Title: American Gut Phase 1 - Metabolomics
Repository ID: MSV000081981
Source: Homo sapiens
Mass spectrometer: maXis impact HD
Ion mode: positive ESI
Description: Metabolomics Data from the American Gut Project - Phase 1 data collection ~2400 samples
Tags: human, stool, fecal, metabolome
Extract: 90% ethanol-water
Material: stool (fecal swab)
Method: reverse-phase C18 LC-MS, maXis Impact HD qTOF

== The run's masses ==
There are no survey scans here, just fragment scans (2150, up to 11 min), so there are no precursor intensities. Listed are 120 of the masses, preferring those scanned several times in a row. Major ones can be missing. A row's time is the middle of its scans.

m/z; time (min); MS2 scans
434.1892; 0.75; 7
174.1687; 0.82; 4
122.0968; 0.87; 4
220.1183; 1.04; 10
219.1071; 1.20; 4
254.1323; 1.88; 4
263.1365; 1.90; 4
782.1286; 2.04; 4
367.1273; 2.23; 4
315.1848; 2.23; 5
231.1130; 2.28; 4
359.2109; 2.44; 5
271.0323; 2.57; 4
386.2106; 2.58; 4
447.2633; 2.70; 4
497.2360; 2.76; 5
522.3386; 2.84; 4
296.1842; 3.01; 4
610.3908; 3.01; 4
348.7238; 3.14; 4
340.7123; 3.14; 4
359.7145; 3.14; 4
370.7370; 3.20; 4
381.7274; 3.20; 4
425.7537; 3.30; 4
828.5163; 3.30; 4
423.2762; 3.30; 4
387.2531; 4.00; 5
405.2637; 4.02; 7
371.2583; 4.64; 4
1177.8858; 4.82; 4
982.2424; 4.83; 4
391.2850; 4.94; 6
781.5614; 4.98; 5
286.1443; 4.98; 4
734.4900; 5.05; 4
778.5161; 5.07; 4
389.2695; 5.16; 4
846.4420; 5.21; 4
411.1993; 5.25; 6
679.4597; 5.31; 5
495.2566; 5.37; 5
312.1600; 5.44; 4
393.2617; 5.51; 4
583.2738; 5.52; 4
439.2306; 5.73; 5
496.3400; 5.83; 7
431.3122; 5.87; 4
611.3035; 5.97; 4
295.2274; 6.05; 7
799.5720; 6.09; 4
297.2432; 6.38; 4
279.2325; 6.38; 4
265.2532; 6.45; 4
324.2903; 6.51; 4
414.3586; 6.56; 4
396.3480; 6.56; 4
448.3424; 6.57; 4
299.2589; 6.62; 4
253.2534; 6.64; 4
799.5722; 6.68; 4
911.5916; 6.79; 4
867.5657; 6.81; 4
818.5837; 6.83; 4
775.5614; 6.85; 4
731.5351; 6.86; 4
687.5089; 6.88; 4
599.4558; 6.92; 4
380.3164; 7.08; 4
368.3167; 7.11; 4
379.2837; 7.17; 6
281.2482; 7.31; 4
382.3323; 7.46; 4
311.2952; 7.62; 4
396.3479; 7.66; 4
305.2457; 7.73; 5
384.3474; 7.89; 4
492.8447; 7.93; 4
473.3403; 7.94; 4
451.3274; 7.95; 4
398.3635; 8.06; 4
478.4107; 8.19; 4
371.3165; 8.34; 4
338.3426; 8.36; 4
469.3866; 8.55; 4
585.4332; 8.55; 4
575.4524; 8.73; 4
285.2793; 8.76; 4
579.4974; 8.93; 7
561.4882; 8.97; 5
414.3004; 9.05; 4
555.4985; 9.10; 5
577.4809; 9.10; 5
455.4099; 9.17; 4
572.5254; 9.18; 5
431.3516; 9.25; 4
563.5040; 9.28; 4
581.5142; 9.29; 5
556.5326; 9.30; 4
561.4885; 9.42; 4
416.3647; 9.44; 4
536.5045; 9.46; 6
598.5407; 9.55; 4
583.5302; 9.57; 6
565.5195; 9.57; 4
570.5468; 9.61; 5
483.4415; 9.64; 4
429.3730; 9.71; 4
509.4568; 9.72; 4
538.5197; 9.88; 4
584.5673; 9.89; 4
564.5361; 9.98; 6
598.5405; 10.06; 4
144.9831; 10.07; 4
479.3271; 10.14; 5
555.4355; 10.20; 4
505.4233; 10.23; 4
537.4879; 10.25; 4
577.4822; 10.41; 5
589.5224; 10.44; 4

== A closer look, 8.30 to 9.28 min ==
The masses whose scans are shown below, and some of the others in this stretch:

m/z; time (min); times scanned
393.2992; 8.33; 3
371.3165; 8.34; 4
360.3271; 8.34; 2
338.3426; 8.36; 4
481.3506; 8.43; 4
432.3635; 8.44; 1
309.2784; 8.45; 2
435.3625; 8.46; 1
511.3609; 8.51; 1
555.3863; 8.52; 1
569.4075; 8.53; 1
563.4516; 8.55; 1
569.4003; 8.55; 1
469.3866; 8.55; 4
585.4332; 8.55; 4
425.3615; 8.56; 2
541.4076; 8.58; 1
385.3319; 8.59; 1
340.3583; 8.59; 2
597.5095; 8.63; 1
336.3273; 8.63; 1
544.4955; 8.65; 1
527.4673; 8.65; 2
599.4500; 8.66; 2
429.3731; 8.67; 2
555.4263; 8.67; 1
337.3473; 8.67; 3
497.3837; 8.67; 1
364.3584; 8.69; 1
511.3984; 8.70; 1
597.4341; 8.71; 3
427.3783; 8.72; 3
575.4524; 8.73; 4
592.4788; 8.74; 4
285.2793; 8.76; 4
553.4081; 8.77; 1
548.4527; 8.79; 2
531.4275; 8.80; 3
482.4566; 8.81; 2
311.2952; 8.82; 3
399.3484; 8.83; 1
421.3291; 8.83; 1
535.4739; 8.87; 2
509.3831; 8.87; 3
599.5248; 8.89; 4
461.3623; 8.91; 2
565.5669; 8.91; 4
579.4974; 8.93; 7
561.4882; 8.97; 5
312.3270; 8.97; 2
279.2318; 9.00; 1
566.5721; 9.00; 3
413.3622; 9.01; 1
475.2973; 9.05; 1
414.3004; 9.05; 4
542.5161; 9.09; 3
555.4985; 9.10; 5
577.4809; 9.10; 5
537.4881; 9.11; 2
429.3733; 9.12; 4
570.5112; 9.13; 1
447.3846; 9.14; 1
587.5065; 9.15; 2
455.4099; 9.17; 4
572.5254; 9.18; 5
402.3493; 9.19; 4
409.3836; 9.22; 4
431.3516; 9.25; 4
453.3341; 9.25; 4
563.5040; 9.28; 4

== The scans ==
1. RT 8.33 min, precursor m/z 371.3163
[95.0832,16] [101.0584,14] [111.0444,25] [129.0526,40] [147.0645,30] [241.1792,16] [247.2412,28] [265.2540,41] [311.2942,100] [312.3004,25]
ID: Ion formula C22H43O4+; adduct and structure open. (p = 0.94).
Peak assignments: 111.0444 C6H7O2+; 265.2540 C18H33O+; 311.2942 C20H39O2+ loss of C2H4O2

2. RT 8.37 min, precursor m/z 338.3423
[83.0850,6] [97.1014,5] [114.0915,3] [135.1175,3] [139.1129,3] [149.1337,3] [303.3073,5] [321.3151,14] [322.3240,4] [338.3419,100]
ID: Ion C22H44NO+, likely [M+H]+ of C22H43NO; structure open. (p = 0.96).
Peak assignments: 83.0850 C6H11+; 97.1014 C7H13+; 114.0915 C6H12NO+; 135.1175 C10H15+; 139.1129 C9H15O+; 149.1337 C11H17+; 321.3151 C22H41O+ loss of NH3; 338.3419 C22H44NO+ (precursor)

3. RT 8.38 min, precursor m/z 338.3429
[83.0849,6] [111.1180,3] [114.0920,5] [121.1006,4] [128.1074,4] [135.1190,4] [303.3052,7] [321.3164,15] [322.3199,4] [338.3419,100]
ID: Ion C22H44NO+, likely [M+H]+ of C22H43NO; structure open. (p = 0.96). Likely class: Fatty Acyls.
Peak assignments: 83.0849 C6H11+; 111.1180 C8H15+; 114.0920 C6H12NO+; 121.1006 C9H13+; 128.1074 C7H14NO+; 303.3052 C22H39+ loss of H2O + NH3; 321.3164 C22H41O+ loss of NH3; 338.3419 C22H44NO+ (precursor)

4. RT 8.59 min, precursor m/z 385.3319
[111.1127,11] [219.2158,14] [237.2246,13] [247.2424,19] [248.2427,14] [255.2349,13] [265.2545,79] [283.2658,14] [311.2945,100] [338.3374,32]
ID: Ion formula C23H45O4+; adduct and structure open. (p = 0.91). Likely class: Fatty Acyls.
Peak assignments: 265.2545 C18H33O+; 311.2945 C20H39O2+ loss of C3H6O2

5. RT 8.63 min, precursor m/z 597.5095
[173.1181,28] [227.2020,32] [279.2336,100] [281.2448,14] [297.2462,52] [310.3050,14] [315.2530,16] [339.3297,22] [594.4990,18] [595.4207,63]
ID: Ion formula probably C36H69O6+. Much of the strong signal is not assigned to this ion.

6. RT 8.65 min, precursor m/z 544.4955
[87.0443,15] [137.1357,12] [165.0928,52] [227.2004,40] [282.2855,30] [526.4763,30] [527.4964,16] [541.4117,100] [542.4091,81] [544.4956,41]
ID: Low-mass fragments fit 87.0443 C4H7O2+.

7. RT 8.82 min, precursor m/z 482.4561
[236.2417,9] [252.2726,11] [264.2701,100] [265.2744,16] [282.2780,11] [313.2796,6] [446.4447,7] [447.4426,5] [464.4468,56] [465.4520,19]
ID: Level 3: Cer 18:1;O2/12:0 | C30H59NO3 | [M+H]+.
Peak assignments: 264.2701 C18H34N+; 464.4468 C30H58NO2+ loss of H2O

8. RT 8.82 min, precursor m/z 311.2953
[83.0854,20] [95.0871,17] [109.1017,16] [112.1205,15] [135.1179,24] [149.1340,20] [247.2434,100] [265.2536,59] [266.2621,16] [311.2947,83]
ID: Ion formula C20H39O2+; adduct and structure open. (p = 1.00). Likely class: Fatty Acyls.
Peak assignments: 83.0854 C6H11+; 109.1017 C8H13+; 135.1179 C10H15+; 247.2434 C18H31+; 265.2536 C18H33O+ loss of C2H6O; 311.2947 C20H39O2+ (precursor)

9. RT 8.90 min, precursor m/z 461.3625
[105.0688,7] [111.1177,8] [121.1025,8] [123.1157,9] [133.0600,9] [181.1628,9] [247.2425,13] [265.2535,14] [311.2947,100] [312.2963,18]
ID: Ion formula probably C29H49O4+. (p = 0.84).
Peak assignments: 111.1177 C8H15+; 121.1025 C9H13+; 247.2425 C18H31+; 265.2535 C18H33O+; 311.2947 C20H39O2+
Ranked candidates for C29H48O4 [M+H]+: Lexacalcitol, C=C1C(=CC=C2CCCC3(C)C2CCC3C(C)OCCCC(O)(CC)CC)CC(O)CC1O 0.34; something else 0.66

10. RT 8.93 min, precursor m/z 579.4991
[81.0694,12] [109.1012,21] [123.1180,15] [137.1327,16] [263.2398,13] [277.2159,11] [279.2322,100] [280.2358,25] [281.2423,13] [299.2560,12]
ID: Ion formula probably C36H67O5+. A better scan would help confirm this. (p = 0.89).
Peak assignments: 81.0694 C6H9+; 109.1012 C8H13+; 123.1180 C9H15+; 137.1327 C10H17+; 277.2159 C18H29O2+; 279.2322 C18H31O2+
Ranked candidates for C36H66O5 [M+H]+: CCCCCCC(O)CC=CCCCCCCCC(=O)OC(CC=CCCCCCCCC(=O)O)CCCCCC 0.06; CCCCCCC(O)CC=CCCCCCCCC(=O)OC(=O)CCCCCCCC=CCC(O)CCCCCC 0.04; something else 0.90

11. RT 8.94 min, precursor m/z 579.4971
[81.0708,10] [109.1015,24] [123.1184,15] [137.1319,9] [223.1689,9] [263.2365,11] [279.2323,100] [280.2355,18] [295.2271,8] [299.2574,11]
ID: Ion formula probably C36H67O5+. A better scan would help confirm this. (p = 0.71).
Peak assignments: 81.0708 C6H9+; 109.1015 C8H13+; 137.1319 C10H17+; 223.1689 C14H23O2+; 263.2365 C18H31O+; 279.2323 C18H31O2+; 295.2271 C18H31O3+

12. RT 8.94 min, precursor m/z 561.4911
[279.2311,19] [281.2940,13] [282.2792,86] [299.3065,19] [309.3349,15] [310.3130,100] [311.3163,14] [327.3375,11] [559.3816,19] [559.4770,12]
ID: Ion formula probably C36H65O4+. A better scan would help confirm this. Much of the strong signal is not assigned to this ion.

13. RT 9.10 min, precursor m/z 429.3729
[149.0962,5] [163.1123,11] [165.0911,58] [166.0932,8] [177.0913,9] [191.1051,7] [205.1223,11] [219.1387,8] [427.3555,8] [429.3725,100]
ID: Ion formula C29H49O2+; adduct and structure open. (p = 0.98). Likely class: Prenol lipids.
Peak assignments: 149.0962 C10H13O+; 163.1123 C11H15O+; 165.0911 C10H13O2+; 177.0913 C11H13O2+; 205.1223 C13H17O2+; 219.1387 C14H19O2+; 429.3725 C29H49O2+ (precursor)
Ranked candidates for C29H48O2 [M+H]+: Cc1c(C)c2c(c(C)c1O)CCC(C)(C=CCC(C)CCCC(C)CCCC(C)C)O2 0.26; something else 0.74

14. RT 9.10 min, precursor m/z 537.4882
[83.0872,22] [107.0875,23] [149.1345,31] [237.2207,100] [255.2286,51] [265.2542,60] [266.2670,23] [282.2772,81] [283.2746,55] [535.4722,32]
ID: Ion formula C34H65O4+; adduct and structure open. Much of the strong signal is not assigned to this ion.

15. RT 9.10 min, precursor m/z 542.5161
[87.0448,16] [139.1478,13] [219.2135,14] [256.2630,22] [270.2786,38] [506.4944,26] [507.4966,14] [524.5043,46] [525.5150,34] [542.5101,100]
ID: Losses from the precursor: 2 H2O to 506.4944. Low-mass fragments fit 139.1478 C10H19+, 87.0448 C4H7O2+.

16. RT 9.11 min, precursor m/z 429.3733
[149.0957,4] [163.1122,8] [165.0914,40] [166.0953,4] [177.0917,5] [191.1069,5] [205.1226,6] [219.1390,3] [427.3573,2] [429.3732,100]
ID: Ion formula C29H49O2+; adduct and structure open. (p = 0.96).
Peak assignments: 149.0957 C10H13O+; 163.1122 C11H15O+; 165.0914 C10H13O2+; 177.0917 C11H13O2+; 191.1069 C12H15O2+; 205.1226 C13H17O2+; 219.1390 C14H19O2+; 429.3732 C29H49O2+ (precursor)

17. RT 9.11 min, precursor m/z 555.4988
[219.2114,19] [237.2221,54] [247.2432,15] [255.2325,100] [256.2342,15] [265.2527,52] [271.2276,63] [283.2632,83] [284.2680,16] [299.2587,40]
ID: Ion C34H67O5+, likely [M+H]+ of C34H66O5; structure open. (p = 0.98).
Peak assignments: 219.2114 C16H27+; 237.2221 C16H29O+; 247.2432 C18H31+; 255.2325 C16H31O2+; 265.2527 C18H33O+; 271.2276 C16H31O3+; 283.2632 C18H35O2+; 299.2587 C18H35O3+

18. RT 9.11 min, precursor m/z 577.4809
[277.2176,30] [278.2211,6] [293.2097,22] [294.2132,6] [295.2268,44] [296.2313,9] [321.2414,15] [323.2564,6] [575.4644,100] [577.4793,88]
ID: Elutes with scan 17, and together they fit one molecule, C34H66O5, as [M+H]+ there and [M+Na]+ here. The ion is then C34H66NaO5+.
Peak assignments: 277.2176 C18H29O2+; 293.2097 C16H30NaO3+; 295.2268 C18H31O3+; 321.2414 C18H34NaO3+; 323.2564 C18H36NaO3+; 577.4793 C34H66NaO5+ (precursor)

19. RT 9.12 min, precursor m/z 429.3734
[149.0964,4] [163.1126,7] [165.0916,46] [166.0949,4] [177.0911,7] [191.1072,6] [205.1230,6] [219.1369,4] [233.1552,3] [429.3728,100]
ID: Ion formula C29H49O2+; adduct and structure open. (p = 0.98).
Peak assignments: 149.0964 C10H13O+; 163.1126 C11H15O+; 165.0916 C10H13O2+; 177.0911 C11H13O2+; 191.1072 C12H15O2+; 205.1230 C13H17O2+; 233.1552 C15H21O2+; 429.3728 C29H49O2+ (precursor)

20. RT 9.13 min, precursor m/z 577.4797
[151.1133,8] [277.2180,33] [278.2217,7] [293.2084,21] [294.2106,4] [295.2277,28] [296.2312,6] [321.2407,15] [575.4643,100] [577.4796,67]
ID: Comes out with scan 17, and together they fit one molecule, C34H66O5, as [M+H]+ there and [M+Na]+ here. The ion is then C34H66NaO5+.

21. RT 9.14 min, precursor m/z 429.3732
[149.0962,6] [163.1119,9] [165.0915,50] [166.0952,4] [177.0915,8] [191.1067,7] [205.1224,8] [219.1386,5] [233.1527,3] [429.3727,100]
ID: Ion formula C29H49O2+; adduct and structure open. (p = 0.96). Likely class: Prenol lipids.
Peak assignments: 149.0962 C10H13O+; 163.1119 C11H15O+; 165.0915 C10H13O2+; 177.0915 C11H13O2+; 191.1067 C12H15O2+; 205.1224 C13H17O2+; 219.1386 C14H19O2+; 429.3727 C29H49O2+ (precursor)

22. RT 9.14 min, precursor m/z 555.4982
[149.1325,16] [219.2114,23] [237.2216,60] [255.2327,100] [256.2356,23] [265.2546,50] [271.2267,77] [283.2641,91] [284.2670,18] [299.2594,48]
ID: Ion C34H67O5+, likely [M+H]+ of C34H66O5; structure open. (p = 0.98).
Peak assignments: 149.1325 C11H17+; 219.2114 C16H27+; 237.2216 C16H29O+; 255.2327 C16H31O2+; 271.2267 C16H31O3+; 283.2641 C18H35O2+; 299.2594 C18H35O3+

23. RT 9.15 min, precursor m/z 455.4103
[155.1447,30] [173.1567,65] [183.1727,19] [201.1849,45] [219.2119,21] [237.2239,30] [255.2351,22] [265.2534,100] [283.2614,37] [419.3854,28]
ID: Ion formula probably C28H55O4+. A better scan would help confirm this.

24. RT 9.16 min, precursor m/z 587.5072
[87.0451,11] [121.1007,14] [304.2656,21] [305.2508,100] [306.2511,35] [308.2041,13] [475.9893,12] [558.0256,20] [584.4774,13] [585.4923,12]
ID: Ion formula probably C38H67O4+. A better scan would help confirm this. Much of the strong signal is not assigned to this ion.

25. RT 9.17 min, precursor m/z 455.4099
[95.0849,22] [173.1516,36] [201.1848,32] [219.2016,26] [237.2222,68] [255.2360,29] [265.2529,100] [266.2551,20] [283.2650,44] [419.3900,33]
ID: Ion formula probably C28H55O4+. A better scan would help confirm this. (p = 0.90).
Peak assignments: 95.0849 C7H11+; 201.1848 C12H25O2+; 237.2222 C16H29O+; 265.2529 C18H33O+; 283.2650 C18H35O2+; 419.3900 C28H51O2+ loss of 2 H2O

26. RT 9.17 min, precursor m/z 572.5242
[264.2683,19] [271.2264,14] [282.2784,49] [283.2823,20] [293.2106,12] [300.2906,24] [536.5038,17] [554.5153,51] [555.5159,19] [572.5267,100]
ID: Ion C34H70NO5+, likely [M+H]+ of C34H69NO5; structure open. (p = 0.95).
Peak assignments: 264.2683 C18H34N+; 271.2264 C16H31O3+; 300.2906 C18H38NO2+; 536.5038 C34H66NO3+ loss of 2 H2O; 554.5153 C34H68NO4+ loss of H2O; 572.5267 C34H70NO5+ (precursor)

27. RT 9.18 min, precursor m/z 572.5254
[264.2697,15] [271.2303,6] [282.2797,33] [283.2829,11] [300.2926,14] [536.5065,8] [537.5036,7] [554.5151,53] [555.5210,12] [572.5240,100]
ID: Ion C34H70NO5+, likely [M+H]+ of C34H69NO5; structure open. (p = 0.95).
Peak assignments: 264.2697 C18H34N+; 271.2303 C19H29N+•; 282.2797 C18H36NO+; 536.5065 C34H66NO3+ loss of 2 H2O; 554.5151 C34H68NO4+ loss of H2O; 572.5240 C34H70NO5+ (precursor)

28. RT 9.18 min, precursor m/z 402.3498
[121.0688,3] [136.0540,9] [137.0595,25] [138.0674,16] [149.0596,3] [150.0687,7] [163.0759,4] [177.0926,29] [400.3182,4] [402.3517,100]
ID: Ranked ion formulas (unconfirmed): C23H49NO2P+, score 0.12.

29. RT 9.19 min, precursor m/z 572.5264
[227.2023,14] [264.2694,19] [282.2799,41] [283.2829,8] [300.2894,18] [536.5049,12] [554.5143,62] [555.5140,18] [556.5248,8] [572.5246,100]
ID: Ion C34H70NO5+, likely [M+H]+ of C34H69NO5; structure open. (p = 0.96).
Peak assignments: 264.2694 C18H34N+; 282.2799 C18H36NO+; 300.2894 C18H38NO2+; 536.5049 C34H66NO3+ loss of 2 H2O; 554.5143 C34H68NO4+ loss of H2O; 572.5246 C34H70NO5+ (precursor)

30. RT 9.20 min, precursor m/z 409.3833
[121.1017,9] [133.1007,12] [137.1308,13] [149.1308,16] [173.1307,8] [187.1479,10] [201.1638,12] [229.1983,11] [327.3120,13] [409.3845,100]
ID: Ion formula C30H49+; adduct and structure open. A better scan would help confirm this.

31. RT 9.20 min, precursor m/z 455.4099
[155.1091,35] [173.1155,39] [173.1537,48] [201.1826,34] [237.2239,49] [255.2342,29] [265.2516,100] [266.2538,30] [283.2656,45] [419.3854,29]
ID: Ion formula probably C28H55O4+. A better scan would help confirm this.

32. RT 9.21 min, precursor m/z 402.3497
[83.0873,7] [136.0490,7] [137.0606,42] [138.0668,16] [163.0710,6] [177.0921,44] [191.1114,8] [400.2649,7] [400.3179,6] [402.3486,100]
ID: Low-mass fragments fit 137.0606 C8H9O2+.

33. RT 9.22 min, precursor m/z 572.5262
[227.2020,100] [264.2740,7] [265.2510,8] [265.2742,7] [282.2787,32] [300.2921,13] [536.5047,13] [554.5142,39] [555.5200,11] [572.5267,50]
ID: Ion C34H70NO5+, likely [M+H]+ of C34H69NO5; structure open. (p = 0.86).
Peak assignments: 227.2020 C14H27O2+; 282.2787 C18H36NO+; 536.5047 C34H66NO3+ loss of 2 H2O; 554.5142 C34H68NO4+ loss of H2O; 572.5267 C34H70NO5+ (precursor)

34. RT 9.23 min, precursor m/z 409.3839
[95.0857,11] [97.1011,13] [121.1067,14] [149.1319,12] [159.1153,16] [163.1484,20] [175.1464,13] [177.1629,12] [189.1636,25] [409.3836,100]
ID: Ion formula C30H49+; adduct and structure open.

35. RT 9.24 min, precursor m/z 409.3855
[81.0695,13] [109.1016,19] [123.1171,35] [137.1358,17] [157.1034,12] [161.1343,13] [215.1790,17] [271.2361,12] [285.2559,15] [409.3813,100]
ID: Low-mass fragments fit 123.1171 C9H15+, 109.1016 C8H13+, 81.0695 C6H9+.

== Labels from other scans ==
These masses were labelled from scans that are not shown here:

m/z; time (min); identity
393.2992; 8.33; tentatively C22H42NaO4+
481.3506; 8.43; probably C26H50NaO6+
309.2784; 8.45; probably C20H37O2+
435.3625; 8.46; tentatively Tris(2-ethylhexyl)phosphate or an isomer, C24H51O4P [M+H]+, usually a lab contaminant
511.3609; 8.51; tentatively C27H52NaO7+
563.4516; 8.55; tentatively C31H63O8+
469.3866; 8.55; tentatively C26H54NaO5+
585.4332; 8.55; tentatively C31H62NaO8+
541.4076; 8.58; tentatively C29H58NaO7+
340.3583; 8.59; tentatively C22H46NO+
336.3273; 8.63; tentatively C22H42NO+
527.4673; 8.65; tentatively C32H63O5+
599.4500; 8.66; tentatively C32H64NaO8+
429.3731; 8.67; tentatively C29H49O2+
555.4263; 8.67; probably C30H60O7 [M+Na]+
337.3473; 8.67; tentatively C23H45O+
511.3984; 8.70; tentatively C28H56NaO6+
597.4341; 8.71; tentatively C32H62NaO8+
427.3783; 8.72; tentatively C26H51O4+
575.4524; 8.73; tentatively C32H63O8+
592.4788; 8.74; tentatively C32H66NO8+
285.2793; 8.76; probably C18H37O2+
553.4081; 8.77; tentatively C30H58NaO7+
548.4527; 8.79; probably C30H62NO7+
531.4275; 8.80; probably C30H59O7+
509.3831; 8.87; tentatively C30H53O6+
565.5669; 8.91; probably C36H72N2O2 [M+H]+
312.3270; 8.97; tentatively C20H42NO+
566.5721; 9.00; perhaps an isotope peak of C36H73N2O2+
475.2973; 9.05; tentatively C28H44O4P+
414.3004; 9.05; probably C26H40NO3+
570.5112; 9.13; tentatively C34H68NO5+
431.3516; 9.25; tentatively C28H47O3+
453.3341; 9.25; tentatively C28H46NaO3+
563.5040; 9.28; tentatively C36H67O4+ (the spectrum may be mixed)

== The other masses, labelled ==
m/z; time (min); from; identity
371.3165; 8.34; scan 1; C22H43O4+
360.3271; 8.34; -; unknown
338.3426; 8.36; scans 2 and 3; probably C22H43NO [M+H]+
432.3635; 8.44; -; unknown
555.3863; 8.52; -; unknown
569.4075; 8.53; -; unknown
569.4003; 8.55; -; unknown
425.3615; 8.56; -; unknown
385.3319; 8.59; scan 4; C23H45O4+
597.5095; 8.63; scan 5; tentatively C36H69O6+ (the spectrum may be mixed)
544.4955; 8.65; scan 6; unknown
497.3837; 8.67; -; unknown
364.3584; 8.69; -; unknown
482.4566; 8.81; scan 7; Cer 18:1;O2/12:0, C30H59NO3 [M+H]+
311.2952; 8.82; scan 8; C20H39O2+
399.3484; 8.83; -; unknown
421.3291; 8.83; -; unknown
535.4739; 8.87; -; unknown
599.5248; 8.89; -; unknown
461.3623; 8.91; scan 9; tentatively C29H49O4+
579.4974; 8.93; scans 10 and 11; tentatively C36H67O5+
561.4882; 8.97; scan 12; tentatively C36H65O4+ (the spectrum may be mixed)
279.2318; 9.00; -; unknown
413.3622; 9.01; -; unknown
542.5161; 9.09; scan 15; unknown
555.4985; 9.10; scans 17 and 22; probably C34H66O5 [M+H]+
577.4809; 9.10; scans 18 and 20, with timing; probably [M+Na]+ of the molecule that gives 555.4985 (C34H66O5)
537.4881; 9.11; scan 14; probably C34H65O4+ (the spectrum may be mixed)
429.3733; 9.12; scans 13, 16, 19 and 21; C29H49O2+
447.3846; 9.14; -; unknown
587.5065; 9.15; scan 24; tentatively C38H67O4+ (the spectrum may be mixed)
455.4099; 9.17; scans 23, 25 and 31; tentatively C28H55O4+
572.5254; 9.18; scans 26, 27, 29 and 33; probably C34H69NO5 [M+H]+
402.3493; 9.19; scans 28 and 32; unknown
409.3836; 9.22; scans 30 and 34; probably C30H49+

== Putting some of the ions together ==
- At 9.10 min, 2 masses probably come from one molecule, C34H66O5: 555.4985 [M+H]+ and 577.4809 [M+Na]+.